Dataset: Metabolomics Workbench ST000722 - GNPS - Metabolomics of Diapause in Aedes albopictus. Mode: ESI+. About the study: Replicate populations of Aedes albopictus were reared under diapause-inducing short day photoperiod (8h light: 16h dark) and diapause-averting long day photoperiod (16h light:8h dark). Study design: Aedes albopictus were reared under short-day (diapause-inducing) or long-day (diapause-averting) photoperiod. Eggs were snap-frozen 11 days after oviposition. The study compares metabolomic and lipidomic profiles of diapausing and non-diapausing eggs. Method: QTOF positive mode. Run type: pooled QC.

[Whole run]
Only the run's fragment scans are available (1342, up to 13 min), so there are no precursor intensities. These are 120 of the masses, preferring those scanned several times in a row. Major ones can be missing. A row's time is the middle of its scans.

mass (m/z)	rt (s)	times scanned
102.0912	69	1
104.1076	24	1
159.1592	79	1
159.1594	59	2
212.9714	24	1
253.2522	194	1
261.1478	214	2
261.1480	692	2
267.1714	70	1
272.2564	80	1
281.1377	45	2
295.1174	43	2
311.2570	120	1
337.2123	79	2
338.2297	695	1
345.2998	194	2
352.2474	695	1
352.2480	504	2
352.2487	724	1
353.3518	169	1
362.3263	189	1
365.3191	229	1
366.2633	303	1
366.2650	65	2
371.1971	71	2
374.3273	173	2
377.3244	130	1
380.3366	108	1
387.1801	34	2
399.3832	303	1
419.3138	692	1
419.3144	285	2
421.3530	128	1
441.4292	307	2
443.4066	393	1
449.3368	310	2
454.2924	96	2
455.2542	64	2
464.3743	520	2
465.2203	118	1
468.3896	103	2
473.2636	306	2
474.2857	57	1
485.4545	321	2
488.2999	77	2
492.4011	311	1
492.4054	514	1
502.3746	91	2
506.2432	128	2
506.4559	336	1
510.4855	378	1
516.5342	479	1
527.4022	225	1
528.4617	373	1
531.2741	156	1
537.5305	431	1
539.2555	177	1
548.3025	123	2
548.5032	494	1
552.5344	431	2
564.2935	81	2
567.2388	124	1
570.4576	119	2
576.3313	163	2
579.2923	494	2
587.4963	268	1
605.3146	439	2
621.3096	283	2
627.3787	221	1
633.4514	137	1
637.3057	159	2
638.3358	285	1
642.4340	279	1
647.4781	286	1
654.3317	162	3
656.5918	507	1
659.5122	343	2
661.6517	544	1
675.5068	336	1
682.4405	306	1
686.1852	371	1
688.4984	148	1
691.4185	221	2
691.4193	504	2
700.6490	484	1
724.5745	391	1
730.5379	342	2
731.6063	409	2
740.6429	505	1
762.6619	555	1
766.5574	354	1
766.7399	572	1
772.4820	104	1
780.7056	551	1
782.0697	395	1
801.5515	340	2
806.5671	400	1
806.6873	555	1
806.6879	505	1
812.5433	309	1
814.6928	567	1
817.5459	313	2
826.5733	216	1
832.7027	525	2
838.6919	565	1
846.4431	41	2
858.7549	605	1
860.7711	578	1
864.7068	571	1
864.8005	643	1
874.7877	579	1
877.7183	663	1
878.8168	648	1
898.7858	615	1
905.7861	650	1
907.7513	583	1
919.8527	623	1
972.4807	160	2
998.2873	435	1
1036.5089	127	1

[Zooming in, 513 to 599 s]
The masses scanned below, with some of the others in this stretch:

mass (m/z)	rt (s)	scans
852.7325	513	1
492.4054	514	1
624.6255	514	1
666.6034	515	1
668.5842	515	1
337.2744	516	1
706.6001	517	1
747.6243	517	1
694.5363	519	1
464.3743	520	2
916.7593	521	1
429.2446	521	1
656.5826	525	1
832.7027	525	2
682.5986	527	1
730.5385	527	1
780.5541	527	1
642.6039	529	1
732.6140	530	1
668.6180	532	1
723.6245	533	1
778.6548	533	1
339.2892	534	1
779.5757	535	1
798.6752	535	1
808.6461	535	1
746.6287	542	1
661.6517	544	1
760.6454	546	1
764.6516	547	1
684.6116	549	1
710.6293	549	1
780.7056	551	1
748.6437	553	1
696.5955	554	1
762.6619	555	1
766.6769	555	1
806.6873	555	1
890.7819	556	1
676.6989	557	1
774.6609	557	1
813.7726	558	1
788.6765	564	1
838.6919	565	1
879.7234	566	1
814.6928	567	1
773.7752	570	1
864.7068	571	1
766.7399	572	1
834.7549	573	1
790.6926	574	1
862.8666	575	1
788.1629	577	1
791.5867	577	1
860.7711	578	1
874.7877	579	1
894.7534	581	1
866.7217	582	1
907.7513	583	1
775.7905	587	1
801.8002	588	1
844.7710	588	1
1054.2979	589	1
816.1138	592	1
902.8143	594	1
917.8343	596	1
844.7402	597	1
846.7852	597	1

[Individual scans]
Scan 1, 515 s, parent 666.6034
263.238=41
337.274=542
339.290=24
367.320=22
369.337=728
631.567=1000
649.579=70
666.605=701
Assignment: Lipid: DG 18:2_20:0 (C41H76O5, [M+NH4]+).
Peak assignments:
  666.605 C41H80NO5+ precursor
  649.579 C41H77O5+ (loss of NH3)
  631.567 C41H75O4+ (loss of H2O + NH3)
  369.337 C23H45O3+
  337.274 C21H37O3+
  263.238 C18H31O+

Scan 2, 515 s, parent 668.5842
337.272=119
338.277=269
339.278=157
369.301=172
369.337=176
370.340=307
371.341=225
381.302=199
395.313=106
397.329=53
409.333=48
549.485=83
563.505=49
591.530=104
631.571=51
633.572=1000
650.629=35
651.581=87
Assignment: Best ion formula, uncertain: C40H78NO6+. A better scan would help confirm this. Estimated probability 0.68.
Peak assignments:
  633.572 C40H75NO4+•
  563.505 C36H67O4+
  549.485 C35H65O4+
  409.333 C25H45O4+
  397.329 C24H45O4+
  395.313 C24H43O4+
  381.302 C23H41O4+
  369.337 C23H45O3+
  369.301 C22H41O4+
  337.272 C21H37O3+

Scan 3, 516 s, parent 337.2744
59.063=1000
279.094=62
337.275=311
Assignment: Best ion formula, uncertain: C21H37O3+. Some main peaks are unassigned, so the spectrum may be mixed.

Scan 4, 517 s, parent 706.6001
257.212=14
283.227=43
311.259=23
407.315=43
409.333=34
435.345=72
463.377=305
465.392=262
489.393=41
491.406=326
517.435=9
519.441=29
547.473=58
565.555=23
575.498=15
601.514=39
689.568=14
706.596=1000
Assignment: Level 3: TG 40:3 | C43H76O6 | [M+NH4]+.
Peak assignments:
  706.596 C43H80NO6+ precursor
  689.568 C43H77O6+ (loss of NH3)
  565.555 C37H73O3+
  547.473 C35H63O4+
  519.441 C33H59O4+
  489.393 C31H53O4+
  465.392 C29H53O4+
  463.377 C29H51O4+
  435.345 C27H47O4+
  409.333 C25H45O4+
  407.315 C25H43O4+
  311.259 C19H35O3+
  283.227 C17H31O3+
  257.212 C15H29O3+

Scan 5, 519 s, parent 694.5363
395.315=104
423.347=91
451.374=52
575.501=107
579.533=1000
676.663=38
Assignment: Ion formula C37H77NO8P+; adduct and structure open.

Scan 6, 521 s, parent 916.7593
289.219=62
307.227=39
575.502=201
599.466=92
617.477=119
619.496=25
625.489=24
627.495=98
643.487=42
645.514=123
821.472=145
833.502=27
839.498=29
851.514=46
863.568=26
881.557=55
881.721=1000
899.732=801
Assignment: Best ion formula, uncertain: C54H103NNaO8+. This ion alone may not settle the call. Estimated probability 0.87.
Peak assignments:
  899.732 C54H100NaO8+ (loss of NH3)
  643.487 C38H68NaO6+
  627.495 C38H68NaO5+
  617.477 C36H66NaO6+
  599.466 C36H64NaO5+

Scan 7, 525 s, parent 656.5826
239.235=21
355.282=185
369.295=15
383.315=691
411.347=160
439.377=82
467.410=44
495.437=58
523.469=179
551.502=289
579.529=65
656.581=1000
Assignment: [M+NH4]+ of TG 36:0, C39H74O6 (rule-based lipid annotation). Only the total of carbons and double bonds is known.
Peak assignments:
  656.581 C39H78NO6+ precursor
  551.502 C35H67O4+
  523.469 C33H63O4+
  467.410 C29H55O4+
  439.377 C27H51O4+
  411.347 C25H47O4+
  383.315 C23H43O4+
  355.282 C21H39O4+

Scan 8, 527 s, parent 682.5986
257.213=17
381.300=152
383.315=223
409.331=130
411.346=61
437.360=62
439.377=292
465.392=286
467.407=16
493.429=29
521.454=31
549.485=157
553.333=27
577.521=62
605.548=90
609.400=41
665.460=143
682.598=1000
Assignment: [M+NH4]+ of TG 38:1, C41H76O6 (rule-based lipid annotation). Only the total of carbons and double bonds is known.
Peak assignments:
  682.598 C41H80NO6+ precursor
  605.548 C39H73O4+ (loss of C2H7NO2)
  577.521 C37H69O4+
  549.485 C35H65O4+
  521.454 C33H61O4+
  467.407 C29H55O4+
  465.392 C29H53O4+
  439.377 C27H51O4+
  437.360 C27H49O4+
  411.346 C25H47O4+
  409.331 C25H45O4+
  383.315 C23H43O4+
  381.300 C23H41O4+

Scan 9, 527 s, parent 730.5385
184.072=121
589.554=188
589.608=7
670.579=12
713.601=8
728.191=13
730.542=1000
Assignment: Fragments are those of a phosphatidylcholine. Mass fits PC 32:2, C40H76NO8P, as [M+H]+.
Peak assignments:
  730.542 C40H77NO8P+ precursor
  589.554 C39H73O3+
  184.072 C5H15NO4P+

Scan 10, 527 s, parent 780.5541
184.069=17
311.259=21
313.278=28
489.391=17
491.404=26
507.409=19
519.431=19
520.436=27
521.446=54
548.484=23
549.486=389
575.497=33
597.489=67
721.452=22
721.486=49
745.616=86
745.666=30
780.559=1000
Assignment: C44H79NO8P+; most likely C44H79NO8P as [M]+. No structure assigned. Estimated probability 0.74.
Peak assignments:
  780.559 C44H79NO8P+ precursor
  597.489 C39H65O4+
  549.486 C35H65O4+
  548.484 C38H62NO+
  520.436 C32H58NO4+
  489.391 C31H53O4+
  311.259 C19H35O3+

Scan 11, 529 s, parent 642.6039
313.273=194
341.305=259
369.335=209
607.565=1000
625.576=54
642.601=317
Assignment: Lipid: DG 36:0 (C39H76O5, [M+NH4]+).
Peak assignments:
  642.601 C39H80NO5+ precursor
  625.576 C39H77O5+ (loss of NH3)
  607.565 C39H75O4+ (loss of H2O + NH3)
  369.335 C23H45O3+
  341.305 C21H41O3+
  313.273 C19H37O3+

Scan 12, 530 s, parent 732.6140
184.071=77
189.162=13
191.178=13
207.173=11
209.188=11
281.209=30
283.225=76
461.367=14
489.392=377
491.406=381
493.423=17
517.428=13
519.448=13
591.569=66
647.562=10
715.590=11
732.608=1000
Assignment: [M+NH4]+ of TG 42:4, C45H78O6 (rule-based lipid annotation).
Peak assignments:
  732.608 C45H82NO6+ precursor
  591.569 C39H75O3+
  493.423 C31H57O4+
  489.392 C31H53O4+
  283.225 C17H31O3+

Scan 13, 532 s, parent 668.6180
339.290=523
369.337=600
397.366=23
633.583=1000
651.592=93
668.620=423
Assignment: DG 18:1_20:0, C41H78O5, [M+NH4]+; diacylglycerol by its class-specific fragments.
Peak assignments:
  668.620 C41H82NO5+ precursor
  651.592 C41H79O5+ (loss of NH3)
  633.583 C41H77O4+ (loss of H2O + NH3)
  369.337 C23H45O3+
  339.290 C21H39O3+

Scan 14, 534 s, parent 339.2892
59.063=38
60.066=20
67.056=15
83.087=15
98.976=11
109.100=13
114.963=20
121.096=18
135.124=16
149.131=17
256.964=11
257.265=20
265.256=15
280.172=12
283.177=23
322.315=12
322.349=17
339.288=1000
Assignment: Best ion formula, uncertain: C21H39O3+.

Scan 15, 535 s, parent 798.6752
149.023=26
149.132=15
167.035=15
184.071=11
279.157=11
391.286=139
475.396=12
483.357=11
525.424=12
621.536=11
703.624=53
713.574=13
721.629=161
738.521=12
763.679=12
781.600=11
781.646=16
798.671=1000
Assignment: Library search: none. Formula: undetermined. Neutral losses: NH3 to 781.646.

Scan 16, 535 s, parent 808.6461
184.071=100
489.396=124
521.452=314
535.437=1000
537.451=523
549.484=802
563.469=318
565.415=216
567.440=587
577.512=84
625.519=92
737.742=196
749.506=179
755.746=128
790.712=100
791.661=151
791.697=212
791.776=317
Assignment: Best ion formula, uncertain: C51H86NO6+. A better scan would help confirm this. Estimated probability 0.89.
Peak assignments:
  625.519 C41H69O4+
  567.440 C37H59O4+
  565.415 C36H55NO4+•
  563.469 C35H63O5+
  537.451 C33H61O5+
  535.437 C33H59O5+
  489.396 C31H53O4+

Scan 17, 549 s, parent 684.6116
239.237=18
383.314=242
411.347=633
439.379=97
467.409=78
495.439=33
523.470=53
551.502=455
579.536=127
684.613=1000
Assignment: Lipid: TG 38:0 (C41H78O6, [M+NH4]+).
Peak assignments:
  684.613 C41H82NO6+ precursor
  579.536 C37H71O4+
  551.502 C35H67O4+
  523.470 C33H63O4+
  495.439 C31H59O4+
  467.409 C29H55O4+
  439.379 C27H51O4+
  411.347 C25H47O4+
  383.314 C23H43O4+

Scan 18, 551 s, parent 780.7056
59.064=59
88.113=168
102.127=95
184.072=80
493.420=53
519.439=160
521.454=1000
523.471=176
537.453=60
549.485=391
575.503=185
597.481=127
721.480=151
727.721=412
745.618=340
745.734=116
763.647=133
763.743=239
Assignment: Ion formula C48H94NO6+; adduct and structure open.

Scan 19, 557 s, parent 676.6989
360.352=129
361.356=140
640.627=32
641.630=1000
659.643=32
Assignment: Reads as inorganic or metal-containing ion. Estimated probability 0.80.

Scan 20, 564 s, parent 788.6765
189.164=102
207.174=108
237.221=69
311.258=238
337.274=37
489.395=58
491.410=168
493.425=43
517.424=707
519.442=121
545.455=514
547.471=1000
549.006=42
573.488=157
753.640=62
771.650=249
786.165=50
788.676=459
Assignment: Lipid: TG 46:4 (C49H86O6, [M+NH4]+).
Peak assignments:
  788.676 C49H90NO6+ precursor
  771.650 C49H87O6+ (loss of NH3)
  753.640 C49H85O5+ (loss of H2O + NH3)
  573.488 C37H65O4+
  547.471 C35H63O4+
  545.455 C35H61O4+
  519.442 C33H59O4+
  517.424 C33H57O4+
  493.425 C31H57O4+
  491.410 C31H55O4+
  489.395 C31H53O4+
  311.258 C19H35O3+
  237.221 C16H29O+
  207.174 C14H23O+
  189.164 C14H21+

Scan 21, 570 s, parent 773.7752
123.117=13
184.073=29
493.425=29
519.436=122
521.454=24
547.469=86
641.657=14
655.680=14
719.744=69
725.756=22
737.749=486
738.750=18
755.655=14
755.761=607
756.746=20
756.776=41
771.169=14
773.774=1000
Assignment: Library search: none. Formula: undetermined. Neutral losses: H2O to 755.761, 3 H2O to 719.744.

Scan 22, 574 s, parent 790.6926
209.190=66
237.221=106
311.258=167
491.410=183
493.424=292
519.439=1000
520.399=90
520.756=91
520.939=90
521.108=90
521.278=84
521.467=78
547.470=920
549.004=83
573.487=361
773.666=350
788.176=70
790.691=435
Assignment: Level 3: TG 46:3 | C49H88O6 | [M+NH4]+.
Peak assignments:
  790.691 C49H92NO6+ precursor
  773.666 C49H89O6+ (loss of NH3)
  573.487 C37H65O4+
  547.470 C35H63O4+
  520.399 C31H54NO5+
  519.439 C33H59O4+
  493.424 C31H57O4+
  491.410 C31H55O4+
  311.258 C19H35O3+
  237.221 C16H29O+
  209.190 C14H25O+

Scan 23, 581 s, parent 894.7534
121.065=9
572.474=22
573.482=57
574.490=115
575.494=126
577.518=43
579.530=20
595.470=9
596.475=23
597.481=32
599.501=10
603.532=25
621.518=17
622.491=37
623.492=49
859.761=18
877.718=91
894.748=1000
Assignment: Ion formula C57H100NO6+; adduct and structure open.

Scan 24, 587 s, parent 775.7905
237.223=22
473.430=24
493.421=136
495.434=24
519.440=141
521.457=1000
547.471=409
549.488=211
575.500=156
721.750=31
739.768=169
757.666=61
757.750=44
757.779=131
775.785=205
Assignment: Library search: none. Formula: undetermined. Neutral losses: H2O to 757.779, 2 H2O to 739.768.

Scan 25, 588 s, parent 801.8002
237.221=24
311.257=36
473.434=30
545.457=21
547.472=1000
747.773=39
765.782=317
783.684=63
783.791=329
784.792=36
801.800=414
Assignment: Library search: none. Formula: undetermined. Neutral losses: H2O to 783.791, 2 H2O to 765.782.

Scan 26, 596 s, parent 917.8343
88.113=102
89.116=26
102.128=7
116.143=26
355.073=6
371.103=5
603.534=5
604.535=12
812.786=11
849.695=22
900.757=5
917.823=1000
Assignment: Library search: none. Formula: undetermined. Low-mass fragments fit 116.143 C7H18N+, 102.128 C6H16N+, 88.113 C5H14N+.

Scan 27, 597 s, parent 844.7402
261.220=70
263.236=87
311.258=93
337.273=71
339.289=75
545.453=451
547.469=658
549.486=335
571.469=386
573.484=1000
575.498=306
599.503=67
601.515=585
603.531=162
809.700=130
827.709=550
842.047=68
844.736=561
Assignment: [M+NH4]+ of TG 50:4, C53H94O6 (rule-based lipid annotation).
Peak assignments:
  844.736 C53H98NO6+ precursor
  827.709 C53H95O6+ (loss of NH3)
  809.700 C53H93O5+ (loss of H2O + NH3)
  601.515 C39H69O4+
  599.503 C39H67O4+
  573.484 C37H65O4+
  571.469 C37H63O4+
  549.486 C35H65O4+
  547.469 C35H63O4+
  545.453 C35H61O4+
  339.289 C21H39O3+
  337.273 C21H37O3+
  311.258 C19H35O3+
  263.236 C18H31O+
  261.220 C18H29O+

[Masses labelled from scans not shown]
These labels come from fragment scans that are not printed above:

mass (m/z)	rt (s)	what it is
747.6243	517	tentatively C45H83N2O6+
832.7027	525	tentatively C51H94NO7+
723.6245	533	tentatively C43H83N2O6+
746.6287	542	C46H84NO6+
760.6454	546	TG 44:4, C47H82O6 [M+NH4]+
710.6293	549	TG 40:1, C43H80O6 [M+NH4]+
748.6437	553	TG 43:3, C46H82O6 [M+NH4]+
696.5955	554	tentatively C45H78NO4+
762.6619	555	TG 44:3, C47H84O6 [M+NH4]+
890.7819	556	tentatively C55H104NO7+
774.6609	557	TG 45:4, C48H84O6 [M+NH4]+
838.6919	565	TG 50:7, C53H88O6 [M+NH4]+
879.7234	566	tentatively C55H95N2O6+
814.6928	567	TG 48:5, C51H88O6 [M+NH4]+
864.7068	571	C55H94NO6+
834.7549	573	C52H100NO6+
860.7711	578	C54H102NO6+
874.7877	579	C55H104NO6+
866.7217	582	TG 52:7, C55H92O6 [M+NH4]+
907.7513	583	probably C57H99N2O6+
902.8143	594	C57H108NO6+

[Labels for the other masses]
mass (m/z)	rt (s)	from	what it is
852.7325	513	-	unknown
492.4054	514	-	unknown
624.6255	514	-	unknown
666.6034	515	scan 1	DG 18:2_20:0, C41H76O5 [M+NH4]+
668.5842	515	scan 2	tentatively C40H78NO6+
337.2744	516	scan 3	tentatively C21H37O3+ (the spectrum may be mixed)
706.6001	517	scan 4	TG 40:3, C43H76O6 [M+NH4]+
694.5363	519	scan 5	probably C37H77NO8P+
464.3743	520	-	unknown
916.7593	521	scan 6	tentatively C54H103NNaO8+
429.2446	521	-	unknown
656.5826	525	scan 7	TG 36:0, C39H74O6 [M+NH4]+
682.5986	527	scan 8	TG 38:1, C41H76O6 [M+NH4]+
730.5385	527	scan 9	PC 32:2, C40H76NO8P [M+H]+
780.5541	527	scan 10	probably C44H79NO8P [M]+
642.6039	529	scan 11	DG 36:0, C39H76O5 [M+NH4]+
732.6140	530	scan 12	TG 42:4, C45H78O6 [M+NH4]+
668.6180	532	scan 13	DG 18:1_20:0, C41H78O5 [M+NH4]+
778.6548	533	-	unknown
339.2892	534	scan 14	tentatively C21H39O3+
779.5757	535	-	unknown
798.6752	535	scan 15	unknown
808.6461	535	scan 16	tentatively C51H86NO6+
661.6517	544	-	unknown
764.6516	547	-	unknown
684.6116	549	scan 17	TG 38:0, C41H78O6 [M+NH4]+
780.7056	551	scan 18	probably C48H94NO6+
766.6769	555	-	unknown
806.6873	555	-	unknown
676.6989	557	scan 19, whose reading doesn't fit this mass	unknown
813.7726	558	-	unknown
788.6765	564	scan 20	TG 46:4, C49H86O6 [M+NH4]+
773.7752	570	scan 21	unknown
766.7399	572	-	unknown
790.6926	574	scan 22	TG 46:3, C49H88O6 [M+NH4]+
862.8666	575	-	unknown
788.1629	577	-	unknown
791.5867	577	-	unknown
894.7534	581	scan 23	probably C57H100NO6+
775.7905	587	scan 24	unknown
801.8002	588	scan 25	unknown
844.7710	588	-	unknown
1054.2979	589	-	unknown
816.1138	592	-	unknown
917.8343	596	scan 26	unknown
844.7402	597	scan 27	TG 50:4, C53H94O6 [M+NH4]+
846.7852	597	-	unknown